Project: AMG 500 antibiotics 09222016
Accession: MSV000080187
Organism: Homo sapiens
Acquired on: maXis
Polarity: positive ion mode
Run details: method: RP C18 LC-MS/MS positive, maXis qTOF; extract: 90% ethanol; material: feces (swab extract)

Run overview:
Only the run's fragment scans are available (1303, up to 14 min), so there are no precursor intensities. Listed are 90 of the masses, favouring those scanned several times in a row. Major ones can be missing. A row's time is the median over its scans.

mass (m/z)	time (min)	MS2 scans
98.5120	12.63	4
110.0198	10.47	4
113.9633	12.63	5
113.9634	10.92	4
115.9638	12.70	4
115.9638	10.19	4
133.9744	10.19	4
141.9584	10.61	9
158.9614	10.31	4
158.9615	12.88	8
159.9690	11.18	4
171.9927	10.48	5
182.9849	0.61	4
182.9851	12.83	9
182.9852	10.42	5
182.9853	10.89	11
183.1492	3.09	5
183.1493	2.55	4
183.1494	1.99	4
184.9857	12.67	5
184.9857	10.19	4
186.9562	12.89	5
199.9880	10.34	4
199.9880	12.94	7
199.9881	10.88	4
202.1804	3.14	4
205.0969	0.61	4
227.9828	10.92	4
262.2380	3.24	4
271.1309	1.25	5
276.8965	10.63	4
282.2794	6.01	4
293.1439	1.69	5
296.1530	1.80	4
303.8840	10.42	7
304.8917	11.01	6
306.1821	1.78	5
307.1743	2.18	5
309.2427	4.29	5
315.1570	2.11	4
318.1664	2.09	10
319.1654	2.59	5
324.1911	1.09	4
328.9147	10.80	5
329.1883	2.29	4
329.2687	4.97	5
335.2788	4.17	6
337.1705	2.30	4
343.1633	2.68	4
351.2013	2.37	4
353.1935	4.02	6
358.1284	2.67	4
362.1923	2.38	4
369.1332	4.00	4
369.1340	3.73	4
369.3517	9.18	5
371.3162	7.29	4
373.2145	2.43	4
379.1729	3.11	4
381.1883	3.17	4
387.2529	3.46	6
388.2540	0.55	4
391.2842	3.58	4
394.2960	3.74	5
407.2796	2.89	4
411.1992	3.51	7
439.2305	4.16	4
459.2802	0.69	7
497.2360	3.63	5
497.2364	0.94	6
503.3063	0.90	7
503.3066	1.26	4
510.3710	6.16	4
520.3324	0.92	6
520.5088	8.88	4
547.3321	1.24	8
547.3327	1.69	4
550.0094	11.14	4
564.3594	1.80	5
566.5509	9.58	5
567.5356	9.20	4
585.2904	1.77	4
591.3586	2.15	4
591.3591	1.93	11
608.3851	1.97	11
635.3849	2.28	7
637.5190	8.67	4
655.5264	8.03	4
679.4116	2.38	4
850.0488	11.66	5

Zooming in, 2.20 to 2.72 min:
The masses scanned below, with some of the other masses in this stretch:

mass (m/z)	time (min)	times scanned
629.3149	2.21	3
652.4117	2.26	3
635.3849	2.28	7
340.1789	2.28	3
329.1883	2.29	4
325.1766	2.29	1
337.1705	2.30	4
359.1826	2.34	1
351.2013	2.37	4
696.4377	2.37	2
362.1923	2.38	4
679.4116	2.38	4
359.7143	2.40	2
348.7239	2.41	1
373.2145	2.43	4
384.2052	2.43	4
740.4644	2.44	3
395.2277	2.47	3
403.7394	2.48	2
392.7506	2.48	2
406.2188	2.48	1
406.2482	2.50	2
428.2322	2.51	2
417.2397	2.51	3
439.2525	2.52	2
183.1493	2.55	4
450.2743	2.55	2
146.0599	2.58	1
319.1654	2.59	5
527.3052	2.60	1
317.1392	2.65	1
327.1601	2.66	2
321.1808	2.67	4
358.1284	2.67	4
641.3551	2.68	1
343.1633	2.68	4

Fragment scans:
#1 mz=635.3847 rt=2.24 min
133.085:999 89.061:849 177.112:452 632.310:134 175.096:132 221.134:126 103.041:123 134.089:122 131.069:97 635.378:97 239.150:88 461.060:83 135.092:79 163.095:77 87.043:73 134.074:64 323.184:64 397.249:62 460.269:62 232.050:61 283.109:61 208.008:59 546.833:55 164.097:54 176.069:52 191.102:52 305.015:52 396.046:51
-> [M+H]+ of C28H58O15, probably HO-PEG14-OH, OCCOCCOCCOCCOCCOCCOCCOCCOCCOCCOCCOCCOCCOCCO. Class: Organooxygen compounds.
Candidates for C28H58O15 [M+H]+, with the chance of each:
  HO-PEG14-OH, OCCOCCOCCOCCOCCOCCOCCOCCOCCOCCOCCOCCOCCOCCO, p=0.85
  something else, p=0.15
Assigned peaks:
  635.378 C28H59O15+ precursor
  323.184 C18H27O5+
  177.112 C8H17O4+
  175.096 C8H15O4+
  133.085 C6H13O3+
  131.069 C6H11O3+
  89.061 C4H9O2+
  87.043 C4H7O2+

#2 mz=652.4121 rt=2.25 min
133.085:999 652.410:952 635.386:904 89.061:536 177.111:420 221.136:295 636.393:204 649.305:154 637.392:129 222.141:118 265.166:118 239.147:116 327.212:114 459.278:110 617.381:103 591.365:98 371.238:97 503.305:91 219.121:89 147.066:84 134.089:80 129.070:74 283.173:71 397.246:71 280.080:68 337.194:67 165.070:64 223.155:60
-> Comes out with scan 1, and together they fit one molecule, C28H58O15, as [M+H]+ there and [M+NH4]+ here. [M+NH4]+ of C28H58O15, probably HO-PEG14-OH, OCCOCCOCCOCCOCCOCCOCCOCCOCCOCCOCCOCCOCCOCCO. Class: Organooxygen compounds.
Candidates for C28H58O15 [M+NH4]+, with the chance of each:
  HO-PEG14-OH, OCCOCCOCCOCCOCCOCCOCCOCCOCCOCCOCCOCCOCCOCCO, p=0.80
  something else, p=0.20
Assigned peaks:
  652.410 C28H62NO15+ precursor
  635.386 C28H59O15+ loss of NH3
  503.305 C22H47O12+ loss of C6H15NO3
  459.278 C20H43O11+ loss of C8H19NO4
  337.194 C26H25+
  327.212 C25H27+
  283.173 C12H27O7+
  280.080 C13H14NO6+
  265.166 C15H23NO3+•
  223.155 C10H23O5+
  177.111 C8H17O4+
  165.070 C13H9+
  133.085 C6H13O3+
  129.070 C10H9+
  89.061 C4H9O2+

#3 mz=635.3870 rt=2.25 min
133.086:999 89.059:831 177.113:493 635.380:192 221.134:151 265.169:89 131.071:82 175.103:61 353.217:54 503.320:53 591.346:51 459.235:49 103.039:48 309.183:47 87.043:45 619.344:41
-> [M+H]+ of C28H58O15; best candidate, uncertain: HO-PEG14-OH, OCCOCCOCCOCCOCCOCCOCCOCCOCCOCCOCCOCCOCCOCCO. Class: Organooxygen compounds.
Candidates for C28H58O15 [M+H]+, with the chance of each:
  HO-PEG14-OH, OCCOCCOCCOCCOCCOCCOCCOCCOCCOCCOCCOCCOCCOCCO, p=0.64
  something else, p=0.36
Assigned peaks:
  635.380 C28H59O15+ precursor
  503.320 C26H47O9+
  353.217 C16H33O8+
  309.183 C21H25O2+
  177.113 C8H17O4+
  133.086 C6H13O3+
  131.071 C6H11O3+
  103.039 C4H7O3+
  89.059 C4H9O2+

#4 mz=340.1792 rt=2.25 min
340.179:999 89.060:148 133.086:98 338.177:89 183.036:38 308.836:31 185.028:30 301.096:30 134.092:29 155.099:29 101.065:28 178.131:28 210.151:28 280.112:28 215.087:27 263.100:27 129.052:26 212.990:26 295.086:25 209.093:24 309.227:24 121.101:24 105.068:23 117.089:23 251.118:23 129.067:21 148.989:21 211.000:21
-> By mass alone: 133.086 C6H13O3+, 121.101 C9H13+, 89.060 C4H9O2+.

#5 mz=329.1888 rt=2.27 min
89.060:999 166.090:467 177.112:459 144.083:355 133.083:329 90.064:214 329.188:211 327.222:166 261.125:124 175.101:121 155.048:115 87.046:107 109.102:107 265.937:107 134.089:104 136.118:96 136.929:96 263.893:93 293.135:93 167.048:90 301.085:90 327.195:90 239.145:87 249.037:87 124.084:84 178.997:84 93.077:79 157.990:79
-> By mass alone: 109.102 C8H13+, 89.060 C4H9O2+.

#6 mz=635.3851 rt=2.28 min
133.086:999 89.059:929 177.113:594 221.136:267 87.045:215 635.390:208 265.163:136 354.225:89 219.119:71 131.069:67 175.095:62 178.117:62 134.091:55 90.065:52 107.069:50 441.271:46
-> [M+H]+ of C28H58O15, probably HO-PEG14-OH, OCCOCCOCCOCCOCCOCCOCCOCCOCCOCCOCCOCCOCCOCCO. Class: Organooxygen compounds.
Candidates for C28H58O15 [M+H]+, with the chance of each:
  HO-PEG14-OH, OCCOCCOCCOCCOCCOCCOCCOCCOCCOCCOCCOCCOCCOCCO, p=0.78
  something else, p=0.22
Assigned peaks:
  635.390 C28H59O15+ precursor
  441.271 C20H41O10+ loss of C8H18O5
  265.163 C12H25O6+
  177.113 C8H17O4+
  133.086 C6H13O3+
  89.059 C4H9O2+
  87.045 C4H7O2+

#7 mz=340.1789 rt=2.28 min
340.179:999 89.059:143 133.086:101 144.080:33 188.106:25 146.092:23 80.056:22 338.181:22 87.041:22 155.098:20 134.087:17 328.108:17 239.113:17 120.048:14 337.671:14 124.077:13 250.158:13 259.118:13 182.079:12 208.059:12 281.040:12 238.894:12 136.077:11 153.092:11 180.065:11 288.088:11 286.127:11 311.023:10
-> Tentative composition C14H30NO6S+.
Assigned peaks:
  340.179 C14H30NO6S+ precursor
  188.106 C12H14NO+
  180.065 C9H10NO3+
  144.080 C10H10N+
  136.077 C8H10NO+
  133.086 C6H13O3+
  120.048 C4H10NOS+
  89.059 C4H9O2+

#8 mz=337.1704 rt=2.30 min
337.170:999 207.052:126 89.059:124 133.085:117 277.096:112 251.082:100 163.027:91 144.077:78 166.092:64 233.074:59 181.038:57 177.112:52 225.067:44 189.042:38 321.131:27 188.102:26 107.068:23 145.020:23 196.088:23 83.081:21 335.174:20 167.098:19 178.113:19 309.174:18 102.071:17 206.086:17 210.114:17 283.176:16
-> Precursor loses CO to 309.174. By mass alone: 89.059 C4H9O2+.

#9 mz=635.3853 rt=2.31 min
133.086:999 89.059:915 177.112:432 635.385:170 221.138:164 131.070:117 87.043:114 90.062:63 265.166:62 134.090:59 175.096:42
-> [M+H]+ of C28H58O15, probably HO-PEG14-OH, OCCOCCOCCOCCOCCOCCOCCOCCOCCOCCOCCOCCOCCOCCO. Class: Organooxygen compounds.
Candidates for C28H58O15 [M+H]+, with the chance of each:
  HO-PEG14-OH, OCCOCCOCCOCCOCCOCCOCCOCCOCCOCCOCCOCCOCCOCCO, p=0.80
  something else, p=0.20
Assigned peaks:
  635.385 C28H59O15+ precursor
  265.166 C12H25O6+
  221.138 C10H21O5+
  177.112 C8H17O4+
  175.096 C8H15O4+
  133.086 C6H13O3+
  131.070 C6H11O3+
  89.059 C4H9O2+
  87.043 C4H7O2+

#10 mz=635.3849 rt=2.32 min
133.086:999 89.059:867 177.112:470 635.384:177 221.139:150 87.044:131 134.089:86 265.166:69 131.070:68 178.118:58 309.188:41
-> [M+H]+ of C28H58O15, probably HO-PEG14-OH, OCCOCCOCCOCCOCCOCCOCCOCCOCCOCCOCCOCCOCCOCCO. Class: Organooxygen compounds.
Candidates for C28H58O15 [M+H]+, with the chance of each:
  HO-PEG14-OH, OCCOCCOCCOCCOCCOCCOCCOCCOCCOCCOCCOCCOCCOCCO, p=0.80
  something else, p=0.20
Assigned peaks:
  635.384 C28H59O15+ precursor
  265.166 C12H25O6+
  221.139 C10H21O5+
  177.112 C8H17O4+
  133.086 C6H13O3+
  131.070 C6H11O3+
  89.059 C4H9O2+
  87.044 C4H7O2+

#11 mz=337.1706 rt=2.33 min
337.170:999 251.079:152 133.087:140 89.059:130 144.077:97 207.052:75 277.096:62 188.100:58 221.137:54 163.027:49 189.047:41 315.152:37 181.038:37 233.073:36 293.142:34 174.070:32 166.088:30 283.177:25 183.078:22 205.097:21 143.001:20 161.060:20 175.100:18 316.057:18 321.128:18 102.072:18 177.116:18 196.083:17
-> By mass alone: 133.087 C6H13O3+, 89.059 C4H9O2+.

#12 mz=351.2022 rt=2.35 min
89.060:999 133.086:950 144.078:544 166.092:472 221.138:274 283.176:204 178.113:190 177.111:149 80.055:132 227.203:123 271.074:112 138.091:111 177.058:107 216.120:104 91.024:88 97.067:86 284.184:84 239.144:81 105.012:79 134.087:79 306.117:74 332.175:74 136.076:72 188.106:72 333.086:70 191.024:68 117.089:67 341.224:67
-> Tentative composition C16H31O8+. A better scan would help confirm this.
Assigned peaks:
  283.176 C12H27O7+ loss of C4H4O
  221.138 C10H21O5+ loss of C6H10O3
  177.111 C8H17O4+ loss of C8H14O4
  133.086 C6H13O3+
  89.060 C4H9O2+

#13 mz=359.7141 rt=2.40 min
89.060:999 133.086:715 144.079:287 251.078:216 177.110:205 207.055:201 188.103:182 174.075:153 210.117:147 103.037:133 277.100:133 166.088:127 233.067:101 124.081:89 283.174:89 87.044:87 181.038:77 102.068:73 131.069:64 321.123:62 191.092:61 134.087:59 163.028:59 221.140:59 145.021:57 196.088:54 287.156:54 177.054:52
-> By mass alone: 89.060 C4H9O2+, 87.044 C4H7O2+.

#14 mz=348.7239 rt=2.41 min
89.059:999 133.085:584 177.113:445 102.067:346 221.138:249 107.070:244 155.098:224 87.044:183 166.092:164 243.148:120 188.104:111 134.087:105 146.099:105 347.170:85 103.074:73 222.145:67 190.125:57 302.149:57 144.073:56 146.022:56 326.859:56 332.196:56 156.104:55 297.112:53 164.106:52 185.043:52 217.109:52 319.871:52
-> By mass alone: 107.070 C4H11O3+, 89.059 C4H9O2+, 87.044 C4H7O2+.

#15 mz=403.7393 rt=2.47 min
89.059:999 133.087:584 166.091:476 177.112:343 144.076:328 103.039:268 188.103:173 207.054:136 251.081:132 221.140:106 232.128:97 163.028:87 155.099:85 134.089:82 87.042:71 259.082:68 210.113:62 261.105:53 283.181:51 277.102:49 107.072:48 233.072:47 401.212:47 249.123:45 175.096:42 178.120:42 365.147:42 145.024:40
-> By mass alone: 103.039 C4H7O3+, 89.059 C4H9O2+.

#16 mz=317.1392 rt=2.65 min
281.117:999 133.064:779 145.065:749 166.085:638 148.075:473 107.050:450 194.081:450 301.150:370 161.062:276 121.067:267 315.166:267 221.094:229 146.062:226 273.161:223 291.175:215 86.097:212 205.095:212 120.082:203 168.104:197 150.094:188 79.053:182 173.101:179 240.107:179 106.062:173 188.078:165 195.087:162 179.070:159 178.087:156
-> Precursor loses 2 H2O to 281.117. By mass alone: 120.082 C8H10N+, 107.050 C7H7O+, 86.097 C5H12N+.

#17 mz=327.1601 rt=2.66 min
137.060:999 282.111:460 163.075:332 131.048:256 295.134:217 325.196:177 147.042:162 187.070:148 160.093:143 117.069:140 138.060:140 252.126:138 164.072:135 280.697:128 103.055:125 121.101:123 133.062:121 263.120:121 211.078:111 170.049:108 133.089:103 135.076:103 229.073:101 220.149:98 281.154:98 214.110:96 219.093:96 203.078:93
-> The ion is C20H23O4+.

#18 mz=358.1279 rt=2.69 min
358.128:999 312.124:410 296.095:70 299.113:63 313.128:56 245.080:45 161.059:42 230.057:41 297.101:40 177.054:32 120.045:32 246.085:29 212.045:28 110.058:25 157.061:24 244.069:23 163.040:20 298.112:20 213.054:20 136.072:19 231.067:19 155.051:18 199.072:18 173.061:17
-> Tentative composition C19H20NO6+.
Assigned peaks:
  358.128 C19H20NO6+ precursor
  312.124 C18H18NO4+ loss of CH2O2
  299.113 C17H17NO4+•
  245.080 C14H13O4+ loss of C5H7NO2
  213.054 C13H9O3+ loss of C6H11NO3
  177.054 C10H9O3+ loss of C9H11NO3
  173.061 C11H9O2+ loss of C8H11NO4
  161.059 C10H9O2+ loss of C9H11NO4
  120.045 C7H6NO+

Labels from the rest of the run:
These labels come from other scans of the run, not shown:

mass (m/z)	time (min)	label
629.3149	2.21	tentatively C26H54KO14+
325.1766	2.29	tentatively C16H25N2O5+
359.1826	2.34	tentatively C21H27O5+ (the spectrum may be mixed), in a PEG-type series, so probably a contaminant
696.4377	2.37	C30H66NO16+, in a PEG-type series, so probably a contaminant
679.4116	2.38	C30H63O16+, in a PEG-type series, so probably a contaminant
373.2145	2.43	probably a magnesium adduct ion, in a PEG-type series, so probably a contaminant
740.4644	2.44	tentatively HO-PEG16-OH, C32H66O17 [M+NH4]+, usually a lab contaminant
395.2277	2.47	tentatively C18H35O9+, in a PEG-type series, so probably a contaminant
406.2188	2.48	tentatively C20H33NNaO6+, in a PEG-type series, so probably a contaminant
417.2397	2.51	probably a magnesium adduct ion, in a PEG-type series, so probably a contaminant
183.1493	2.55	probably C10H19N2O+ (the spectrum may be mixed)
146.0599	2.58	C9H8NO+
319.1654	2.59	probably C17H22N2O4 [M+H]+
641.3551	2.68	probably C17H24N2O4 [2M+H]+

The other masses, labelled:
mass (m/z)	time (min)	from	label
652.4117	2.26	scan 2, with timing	probably [M+NH4]+ of the molecule that gives 635.3849 (likely HO-PEG14-OH), usually a lab contaminant
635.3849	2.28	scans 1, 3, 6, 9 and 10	likely HO-PEG14-OH, C28H58O15 [M+H]+, usually a lab contaminant
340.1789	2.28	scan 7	tentatively C14H30NO6S+, in a PEG-type series, so probably a contaminant
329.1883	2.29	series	probably a PEG-type polymer or detergent, one of a series 44.026 Da apart in neutral mass
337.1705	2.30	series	probably a PEG-type polymer or detergent, one of a series 44.026 Da apart in neutral mass
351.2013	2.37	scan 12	tentatively C16H31O8+, in a PEG-type series, so probably a contaminant
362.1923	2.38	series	probably a PEG-type polymer or detergent, one of a series 44.026 Da apart in neutral mass
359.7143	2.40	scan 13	no label
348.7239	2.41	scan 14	no label
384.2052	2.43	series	probably a PEG-type polymer or detergent, one of a series 44.026 Da apart in neutral mass
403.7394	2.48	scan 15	no label
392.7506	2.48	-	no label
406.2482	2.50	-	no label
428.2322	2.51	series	probably a PEG-type polymer or detergent, one of a series 44.026 Da apart in neutral mass
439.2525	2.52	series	probably a PEG-type polymer or detergent, one of a series 44.026 Da apart in neutral mass
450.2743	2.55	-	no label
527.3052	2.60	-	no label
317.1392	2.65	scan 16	no label
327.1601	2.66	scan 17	probably C20H23O4+
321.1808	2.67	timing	probably [M+H]+ of the molecule that gives 641.3551 (C17H24N2O4)
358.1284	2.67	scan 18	tentatively C19H20NO6+
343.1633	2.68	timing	probably [M+Na]+ of the molecule that gives 641.3551 (C17H24N2O4)

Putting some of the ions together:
- At 2.28 min, 2 masses probably come from one molecule, likely HO-PEG14-OH (C28H58O15), usually a lab contaminant: 635.3849 [M+H]+ and 652.4117 [M+NH4]+.
- At 2.68 min, 3 masses probably come from one molecule, C17H24N2O4: 641.3551 [2M+H]+, 321.1808 [M+H]+ and 343.1633 [M+Na]+.